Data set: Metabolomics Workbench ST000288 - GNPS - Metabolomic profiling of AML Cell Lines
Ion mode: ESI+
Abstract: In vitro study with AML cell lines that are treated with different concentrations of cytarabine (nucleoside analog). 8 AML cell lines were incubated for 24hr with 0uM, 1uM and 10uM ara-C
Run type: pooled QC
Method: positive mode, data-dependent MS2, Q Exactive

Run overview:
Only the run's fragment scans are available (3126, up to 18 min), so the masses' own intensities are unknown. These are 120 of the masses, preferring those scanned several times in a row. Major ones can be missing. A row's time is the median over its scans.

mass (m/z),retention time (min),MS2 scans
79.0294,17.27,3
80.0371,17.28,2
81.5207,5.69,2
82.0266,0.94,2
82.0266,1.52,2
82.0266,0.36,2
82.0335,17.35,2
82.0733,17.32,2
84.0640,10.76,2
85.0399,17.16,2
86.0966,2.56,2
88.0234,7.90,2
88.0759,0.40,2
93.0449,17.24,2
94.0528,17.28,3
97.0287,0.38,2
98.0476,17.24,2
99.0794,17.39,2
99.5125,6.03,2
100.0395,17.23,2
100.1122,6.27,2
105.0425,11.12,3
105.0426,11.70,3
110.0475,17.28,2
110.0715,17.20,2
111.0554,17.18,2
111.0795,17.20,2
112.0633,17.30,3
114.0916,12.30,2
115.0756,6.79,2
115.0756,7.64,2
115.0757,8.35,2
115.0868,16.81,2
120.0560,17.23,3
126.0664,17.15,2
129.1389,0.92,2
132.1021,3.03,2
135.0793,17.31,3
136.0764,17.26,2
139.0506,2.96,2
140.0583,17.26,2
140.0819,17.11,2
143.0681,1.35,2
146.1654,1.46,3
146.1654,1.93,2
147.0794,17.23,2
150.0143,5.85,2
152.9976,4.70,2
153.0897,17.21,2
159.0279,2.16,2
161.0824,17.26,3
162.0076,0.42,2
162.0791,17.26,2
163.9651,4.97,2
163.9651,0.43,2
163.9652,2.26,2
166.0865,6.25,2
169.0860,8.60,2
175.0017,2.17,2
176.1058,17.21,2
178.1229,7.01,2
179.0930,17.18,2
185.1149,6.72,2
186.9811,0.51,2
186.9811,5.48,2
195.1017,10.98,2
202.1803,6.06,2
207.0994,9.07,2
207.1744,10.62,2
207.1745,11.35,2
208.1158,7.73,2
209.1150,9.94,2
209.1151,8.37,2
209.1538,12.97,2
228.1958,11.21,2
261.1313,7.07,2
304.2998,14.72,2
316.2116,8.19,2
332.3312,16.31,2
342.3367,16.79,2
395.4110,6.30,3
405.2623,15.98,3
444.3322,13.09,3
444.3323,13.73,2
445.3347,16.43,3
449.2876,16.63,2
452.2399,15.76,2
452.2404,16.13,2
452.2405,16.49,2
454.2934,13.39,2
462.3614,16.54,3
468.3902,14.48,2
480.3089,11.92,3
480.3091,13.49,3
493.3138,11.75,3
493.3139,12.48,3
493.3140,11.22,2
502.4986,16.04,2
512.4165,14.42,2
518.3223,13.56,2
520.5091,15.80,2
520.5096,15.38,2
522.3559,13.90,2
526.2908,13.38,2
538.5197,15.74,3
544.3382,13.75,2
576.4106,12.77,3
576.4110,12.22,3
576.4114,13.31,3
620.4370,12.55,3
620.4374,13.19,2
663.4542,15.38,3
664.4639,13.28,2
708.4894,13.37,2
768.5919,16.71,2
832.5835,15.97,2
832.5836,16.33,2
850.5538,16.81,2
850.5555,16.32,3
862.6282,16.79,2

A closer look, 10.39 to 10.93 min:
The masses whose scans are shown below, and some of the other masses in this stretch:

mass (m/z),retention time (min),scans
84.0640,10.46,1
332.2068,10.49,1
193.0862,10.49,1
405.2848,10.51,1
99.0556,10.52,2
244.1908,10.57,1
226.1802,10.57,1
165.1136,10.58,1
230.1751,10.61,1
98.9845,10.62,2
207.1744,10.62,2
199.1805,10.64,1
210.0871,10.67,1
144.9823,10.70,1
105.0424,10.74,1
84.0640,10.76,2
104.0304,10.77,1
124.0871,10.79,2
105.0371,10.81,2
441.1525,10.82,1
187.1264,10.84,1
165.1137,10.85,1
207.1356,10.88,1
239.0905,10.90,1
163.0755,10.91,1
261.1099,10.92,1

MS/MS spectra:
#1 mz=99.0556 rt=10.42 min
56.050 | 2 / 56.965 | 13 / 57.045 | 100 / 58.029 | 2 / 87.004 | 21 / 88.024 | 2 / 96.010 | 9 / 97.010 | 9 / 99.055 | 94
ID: Ion C4H7N2O+, likely [M+H]+ of C4H6N2O; structure open. Estimated probability 0.93.
Peak assignments:
m/z 99.055 C4H7N2O+ (precursor)
m/z 57.045 C2H5N2+ (C2H2O lost)
Possible structures for C4H6N2O [M+H]+ (probability):
11% 3,5-dimethyl-1,2,4-oxadiazole, Cc1noc(C)n1
89% something else

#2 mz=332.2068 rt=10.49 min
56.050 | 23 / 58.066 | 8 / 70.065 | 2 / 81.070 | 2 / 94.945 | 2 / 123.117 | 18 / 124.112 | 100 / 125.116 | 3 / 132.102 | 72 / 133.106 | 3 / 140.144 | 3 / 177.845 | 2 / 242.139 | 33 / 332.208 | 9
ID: Tentative formulas, best first: C16H30NO6+ 0.89. If C16H30NO6+: assigned product ions: 242.139 C12H20NO4+, 132.102 C6H14NO2+, 124.112 C8H14N+, 123.117 C9H15+, 58.066 C3H8N+, 56.050 C3H6N+.

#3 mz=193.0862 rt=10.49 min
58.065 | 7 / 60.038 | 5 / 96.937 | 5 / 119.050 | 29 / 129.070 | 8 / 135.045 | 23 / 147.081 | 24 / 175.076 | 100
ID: Tentatively 4-(4-Methylphenyl)-4-oxobutanoic acid, Cc1ccc(C(=O)CCC(=O)O)cc1 (C11H12O3, [M+H]+). Estimated probability 0.58.
Peak assignments:
m/z 175.076 C11H11O2+ (H2O lost)
m/z 147.081 C10H11O+ (CH2O2 lost)
m/z 135.045 C8H7O2+ (C3H6O lost)
m/z 129.070 C10H9+ (CH2O2 + H2O lost)
m/z 119.050 C8H7O+ (C3H6O2 lost)
Possible structures for C11H12O3 [M+H]+ (probability):
58% 4-(4-Methylphenyl)-4-oxobutanoic acid, Cc1ccc(C(=O)CCC(=O)O)cc1
4% 3-(2-oxobutyl)benzoic acid, CCC(=O)Cc1cccc(C(=O)O)c1
38% something else

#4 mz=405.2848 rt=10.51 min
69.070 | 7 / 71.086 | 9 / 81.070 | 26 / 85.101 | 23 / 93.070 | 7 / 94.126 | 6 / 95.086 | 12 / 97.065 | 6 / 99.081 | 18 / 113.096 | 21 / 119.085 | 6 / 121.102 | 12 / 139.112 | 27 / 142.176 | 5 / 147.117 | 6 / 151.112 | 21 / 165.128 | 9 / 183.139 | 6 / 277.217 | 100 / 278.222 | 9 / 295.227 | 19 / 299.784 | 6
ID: Ion C21H41O7+, likely [M+H]+ of C21H40O7; structure open. Estimated probability 0.96.
Peak assignments:
m/z 295.227 C18H31O3+
m/z 277.217 C18H29O2+
m/z 183.139 C11H19O2+
m/z 165.128 C11H17O+
m/z 151.112 C10H15O+
m/z 147.117 C11H15+
m/z 139.112 C9H15O+
m/z 121.102 C9H13+
m/z 119.085 C9H11+
m/z 113.096 C7H13O+
m/z 99.081 C6H11O+
m/z 97.065 C6H9O+
m/z 95.086 C7H11+
m/z 93.070 C7H9+
m/z 85.101 C6H13+
m/z 81.070 C6H9+
m/z 71.086 C5H11+
m/z 69.070 C5H9+

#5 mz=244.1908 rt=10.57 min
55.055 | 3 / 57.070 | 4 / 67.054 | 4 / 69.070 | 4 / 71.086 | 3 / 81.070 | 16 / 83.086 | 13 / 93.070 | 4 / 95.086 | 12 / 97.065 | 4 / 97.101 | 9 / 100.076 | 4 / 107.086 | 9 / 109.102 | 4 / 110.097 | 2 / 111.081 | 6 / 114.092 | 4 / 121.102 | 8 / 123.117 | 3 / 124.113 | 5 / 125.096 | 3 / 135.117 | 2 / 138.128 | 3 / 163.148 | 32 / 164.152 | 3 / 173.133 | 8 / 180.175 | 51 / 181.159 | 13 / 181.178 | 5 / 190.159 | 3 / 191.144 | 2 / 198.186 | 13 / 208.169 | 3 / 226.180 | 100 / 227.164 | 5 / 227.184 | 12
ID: Ion C13H26NO3+, likely [M+H]+ of C13H25NO3; structure open. Estimated probability 0.98. Likely class: Fatty Acyls.
Peak assignments:
m/z 227.164 C13H23O3+ (NH3 lost)
m/z 226.180 C13H24NO2+ (H2O lost)
m/z 198.186 C12H24NO+ (CH2O2 lost)
m/z 181.159 C12H21O+ (CH5NO2 lost)
m/z 180.175 C12H22N+ (CH2O2 + H2O lost)
m/z 173.133 C13H17+
m/z 163.148 C12H19+
m/z 124.113 C8H14N+ (C5H12O3 lost)
m/z 121.102 C9H13+
m/z 114.092 C6H12NO+ (C7H14O2 lost)
m/z 111.081 C7H11O+ (C6H15NO2 lost)
m/z 107.086 C8H11+
m/z 97.101 C7H13+ (C6H13NO3 lost)
m/z 97.065 C6H9O+ (C7H17NO2 lost)
m/z 95.086 C7H11+ (C6H15NO3 lost)
m/z 93.070 C7H9+
m/z 83.086 C6H11+ (C7H15NO3 lost)
m/z 81.070 C6H9+ (C7H17NO3 lost)
m/z 67.054 C5H7+ (C8H19NO3 lost)
m/z 57.070 C4H9+ (C9H17NO3 lost)
Possible structures for C13H25NO3 [M+H]+ (probability):
21% 13-amino-13-oxotridecanoic acid, NC(=O)CCCCCCCCCCCC(=O)O (in silico)
79% something else

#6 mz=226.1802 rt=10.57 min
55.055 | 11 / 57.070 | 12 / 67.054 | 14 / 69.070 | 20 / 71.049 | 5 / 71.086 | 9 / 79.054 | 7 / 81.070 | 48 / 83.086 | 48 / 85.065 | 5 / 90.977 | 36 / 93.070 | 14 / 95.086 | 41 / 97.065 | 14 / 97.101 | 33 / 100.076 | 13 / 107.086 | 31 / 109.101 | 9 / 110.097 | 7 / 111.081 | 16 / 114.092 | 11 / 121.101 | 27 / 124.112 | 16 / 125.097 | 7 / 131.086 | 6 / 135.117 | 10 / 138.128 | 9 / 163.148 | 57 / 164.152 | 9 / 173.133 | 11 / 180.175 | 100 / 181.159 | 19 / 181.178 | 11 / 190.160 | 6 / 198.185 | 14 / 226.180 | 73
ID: Elutes with scan 5, and together they fit one molecule, C13H25NO3, as [M+H]+ there and [M+H-H2O]+ here. So this ion is probably C13H24NO2+.
Peak assignments:
m/z 226.180 C13H24NO2+ (precursor)
m/z 181.159 C12H21O+ (CH3NO lost)
m/z 180.175 C12H22N+ (CH2O2 lost)
m/z 163.148 C12H19+ (CH5NO2 lost)
m/z 138.128 C9H16N+ (C4H8O2 lost)
m/z 135.117 C10H15+ (C3H9NO2 lost)
m/z 125.097 C8H13O+ (C5H11NO lost)
m/z 124.112 C8H14N+ (C5H10O2 lost)
m/z 121.101 C9H13+ (C4H11NO2 lost)
m/z 114.092 C6H12NO+ (C7H12O lost)
m/z 111.081 C7H11O+ (C6H13NO lost)
m/z 110.097 C7H12N+ (C6H12O2 lost)
m/z 109.101 C8H13+ (C5H11NO2 lost)
m/z 107.086 C8H11+ (C5H13NO2 lost)
m/z 100.076 C5H10NO+ (C8H14O lost)
m/z 97.101 C7H13+ (C6H11NO2 lost)
m/z 97.065 C6H9O+ (C7H15NO lost)
m/z 95.086 C7H11+ (C6H13NO2 lost)
m/z 93.070 C7H9+ (C6H15NO2 lost)
m/z 85.065 C5H9O+ (C8H15NO lost)
m/z 83.086 C6H11+ (C7H13NO2 lost)
m/z 81.070 C6H9+ (C7H15NO2 lost)
m/z 79.054 C6H7+ (C7H17NO2 lost)
m/z 71.086 C5H11+ (C8H13NO2 lost)
m/z 71.049 C4H7O+ (C9H17NO lost)
m/z 69.070 C5H9+ (C8H15NO2 lost)
m/z 67.054 C5H7+ (C8H17NO2 lost)
m/z 57.070 C4H9+ (C9H15NO2 lost)
m/z 55.055 C4H7+ (C9H17NO2 lost)

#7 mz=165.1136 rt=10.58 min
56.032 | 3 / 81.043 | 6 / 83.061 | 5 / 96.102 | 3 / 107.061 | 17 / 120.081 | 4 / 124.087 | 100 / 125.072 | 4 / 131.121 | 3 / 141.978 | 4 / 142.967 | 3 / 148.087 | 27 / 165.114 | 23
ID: Composition C8H13N4+; not identified further. A better scan would help confirm this. Estimated probability 0.98.
Peak assignments:
m/z 165.114 C8H13N4+ (precursor)
m/z 148.087 C8H10N3+ (NH3 lost)
m/z 124.087 C6H10N3+ (C2H3N lost)
m/z 107.061 C6H7N2+ (C2H6N2 lost)
m/z 83.061 C4H7N2+ (C4H6N2 lost)

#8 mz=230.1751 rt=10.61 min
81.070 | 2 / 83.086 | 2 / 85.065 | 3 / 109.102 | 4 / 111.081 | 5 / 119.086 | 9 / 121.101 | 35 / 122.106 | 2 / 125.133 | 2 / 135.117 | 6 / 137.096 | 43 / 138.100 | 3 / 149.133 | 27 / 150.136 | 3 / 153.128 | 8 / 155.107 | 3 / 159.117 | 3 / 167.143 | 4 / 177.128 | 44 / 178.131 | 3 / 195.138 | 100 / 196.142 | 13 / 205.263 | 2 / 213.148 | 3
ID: Ion C12H24NO3+, likely [M+NH4]+ of C12H20O3; structure open. Estimated probability 0.96.
Peak assignments:
m/z 195.138 C12H19O2+ (H2O + NH3 lost)
m/z 177.128 C12H17O+ (2 H2O + NH3 lost)
m/z 153.128 C10H17O+ (C2H7NO2 lost)
m/z 149.133 C11H17+
m/z 137.096 C9H13O+
m/z 135.117 C10H15+
m/z 121.101 C9H13+
m/z 119.086 C9H11+
m/z 111.081 C7H11O+ (C5H13NO2 lost)
m/z 109.102 C8H13+ (C4H11NO3 lost)

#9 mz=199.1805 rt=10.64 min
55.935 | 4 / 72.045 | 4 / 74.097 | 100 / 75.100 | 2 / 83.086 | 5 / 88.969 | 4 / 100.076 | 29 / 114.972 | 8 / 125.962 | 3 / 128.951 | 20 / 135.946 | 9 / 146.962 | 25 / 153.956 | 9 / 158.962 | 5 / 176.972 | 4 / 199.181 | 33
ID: Ion C11H23N2O+, likely [M+H]+ of C11H22N2O; structure open. Estimated probability 0.96.
Peak assignments:
m/z 199.181 C11H23N2O+ (precursor)
m/z 100.076 C5H10NO+ (C6H13N lost)
m/z 83.086 C6H11+ (C5H12N2O lost)
m/z 74.097 C4H12N+ (C7H11NO lost)
Possible structures for C11H22N2O [M+H]+ (probability):
18% 3-cyclohexyl-1,1-diethylurea, CCN(CC)C(=O)NC1CCCCC1
82% something else

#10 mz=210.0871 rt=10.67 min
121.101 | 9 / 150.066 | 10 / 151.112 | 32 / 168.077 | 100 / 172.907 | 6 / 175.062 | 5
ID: Ion C9H12N3O3+, likely [M+H]+ of C9H11N3O3; structure open. Estimated probability 0.89.
Peak assignments:
m/z 168.077 C7H10N3O2+ (C2H2O lost)
m/z 150.066 C7H8N3O+ (C2H4O2 lost)
Possible structures for C9H11N3O3 [M+H]+ (probability):
11% CNc1ccc(NC(C)=O)c([N+](=O)[O-])c1 (in silico)
4% CC(=O)Nc1[nH]c(=O)ncc1C1(O)CC1 (in silico)
85% something else

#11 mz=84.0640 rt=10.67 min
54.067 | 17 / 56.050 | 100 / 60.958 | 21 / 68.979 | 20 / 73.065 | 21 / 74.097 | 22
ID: No annotation.

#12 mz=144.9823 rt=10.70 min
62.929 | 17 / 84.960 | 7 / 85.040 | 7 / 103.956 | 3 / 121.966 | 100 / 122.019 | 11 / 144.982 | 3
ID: Reads as inorganic or metal-containing ion. Estimated probability 0.80.

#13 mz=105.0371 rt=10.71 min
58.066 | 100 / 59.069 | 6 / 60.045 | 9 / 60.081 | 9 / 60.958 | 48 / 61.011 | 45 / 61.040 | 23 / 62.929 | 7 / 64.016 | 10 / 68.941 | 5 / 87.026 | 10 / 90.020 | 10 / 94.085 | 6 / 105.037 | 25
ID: Composition C4H9OS+; not identified further. A better scan would help confirm this.

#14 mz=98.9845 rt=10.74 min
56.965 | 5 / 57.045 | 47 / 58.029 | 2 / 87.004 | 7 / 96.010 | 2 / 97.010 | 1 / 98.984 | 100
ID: Ion formula probably C2H4KO2+. This spectrum alone may not be enough to confirm it.

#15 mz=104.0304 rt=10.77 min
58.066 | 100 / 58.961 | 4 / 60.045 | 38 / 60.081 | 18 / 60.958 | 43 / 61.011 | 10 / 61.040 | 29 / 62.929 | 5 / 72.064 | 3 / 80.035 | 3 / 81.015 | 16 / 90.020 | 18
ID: No confident match or formula.

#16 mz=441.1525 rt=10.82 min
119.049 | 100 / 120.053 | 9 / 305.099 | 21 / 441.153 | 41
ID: Ion C22H26NaO8+, likely [M+Na]+ of C22H26O8; structure open. Estimated probability 0.95. Likely class: Benzene and substituted derivatives.
Peak assignments:
m/z 441.153 C22H26NaO8+ (precursor)
m/z 305.099 C14H18NaO6+ (C8H8O2 lost)
m/z 119.049 C8H7O+

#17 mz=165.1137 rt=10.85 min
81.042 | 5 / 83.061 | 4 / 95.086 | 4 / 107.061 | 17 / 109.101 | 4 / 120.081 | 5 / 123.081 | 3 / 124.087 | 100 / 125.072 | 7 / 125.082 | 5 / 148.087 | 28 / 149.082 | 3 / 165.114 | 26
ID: Composition C8H13N4+; not identified further. Estimated probability 1.00.
Peak assignments:
m/z 165.114 C8H13N4+ (precursor)
m/z 148.087 C8H10N3+ (NH3 lost)
m/z 125.082 C5H9N4+ (C3H4 lost)
m/z 124.087 C6H10N3+ (C2H3N lost)
m/z 107.061 C6H7N2+ (C2H6N2 lost)
m/z 83.061 C4H7N2+ (C4H6N2 lost)

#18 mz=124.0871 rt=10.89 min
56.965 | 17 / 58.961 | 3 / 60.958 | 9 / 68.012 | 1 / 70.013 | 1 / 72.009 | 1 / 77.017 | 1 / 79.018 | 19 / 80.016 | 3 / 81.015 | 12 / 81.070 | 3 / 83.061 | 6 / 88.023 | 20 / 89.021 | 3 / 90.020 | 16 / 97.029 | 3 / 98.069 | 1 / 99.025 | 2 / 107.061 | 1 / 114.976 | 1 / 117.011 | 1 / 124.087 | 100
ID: Ion formula probably C6H10N3+.

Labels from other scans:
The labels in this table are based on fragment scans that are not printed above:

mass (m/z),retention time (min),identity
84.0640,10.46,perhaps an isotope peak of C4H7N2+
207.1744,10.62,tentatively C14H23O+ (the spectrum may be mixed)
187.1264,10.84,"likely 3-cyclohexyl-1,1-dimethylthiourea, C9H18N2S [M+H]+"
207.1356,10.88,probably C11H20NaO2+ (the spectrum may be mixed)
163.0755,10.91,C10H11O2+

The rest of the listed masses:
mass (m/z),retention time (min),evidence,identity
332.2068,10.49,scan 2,unlabelled
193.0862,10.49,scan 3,"tentatively 4-(4-Methylphenyl)-4-oxobutanoic acid, C11H12O3 [M+H]+"
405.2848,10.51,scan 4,probably C21H40O7 [M+H]+
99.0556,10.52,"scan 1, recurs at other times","probably C4H6N2O [M+H]+ (perhaps background, or a peak's tail)"
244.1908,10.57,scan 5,probably C13H25NO3 [M+H]+
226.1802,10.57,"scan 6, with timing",probably [M+H-H2O]+ of the molecule that gives 244.1908 (C13H25NO3)
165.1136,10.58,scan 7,probably C8H13N4+
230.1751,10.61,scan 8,probably C12H20O3 [M+NH4]+
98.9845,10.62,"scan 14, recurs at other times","tentatively C2H4KO2+ (perhaps background, or a peak's tail)"
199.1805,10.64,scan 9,probably C11H22N2O [M+H]+
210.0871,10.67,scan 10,probably C9H11N3O3 [M+H]+
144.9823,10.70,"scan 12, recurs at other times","probably an inorganic or metal-containing ion (perhaps background, or a peak's tail)"
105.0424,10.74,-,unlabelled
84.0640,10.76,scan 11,unlabelled
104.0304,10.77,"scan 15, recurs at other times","unlabelled (perhaps background, or a peak's tail)"
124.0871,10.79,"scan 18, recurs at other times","tentatively C6H10N3+ (perhaps background, or a peak's tail)"
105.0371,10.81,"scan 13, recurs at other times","probably C4H9OS+ (perhaps background, or a peak's tail)"
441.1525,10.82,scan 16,probably C22H26O8 [M+Na]+
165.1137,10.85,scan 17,C8H13N4+
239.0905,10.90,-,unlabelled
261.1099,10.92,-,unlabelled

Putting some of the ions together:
- At 10.57 min, 2 masses probably come from one molecule, C13H25NO3: 244.1908 [M+H]+ and 226.1802 [M+H-H2O]+.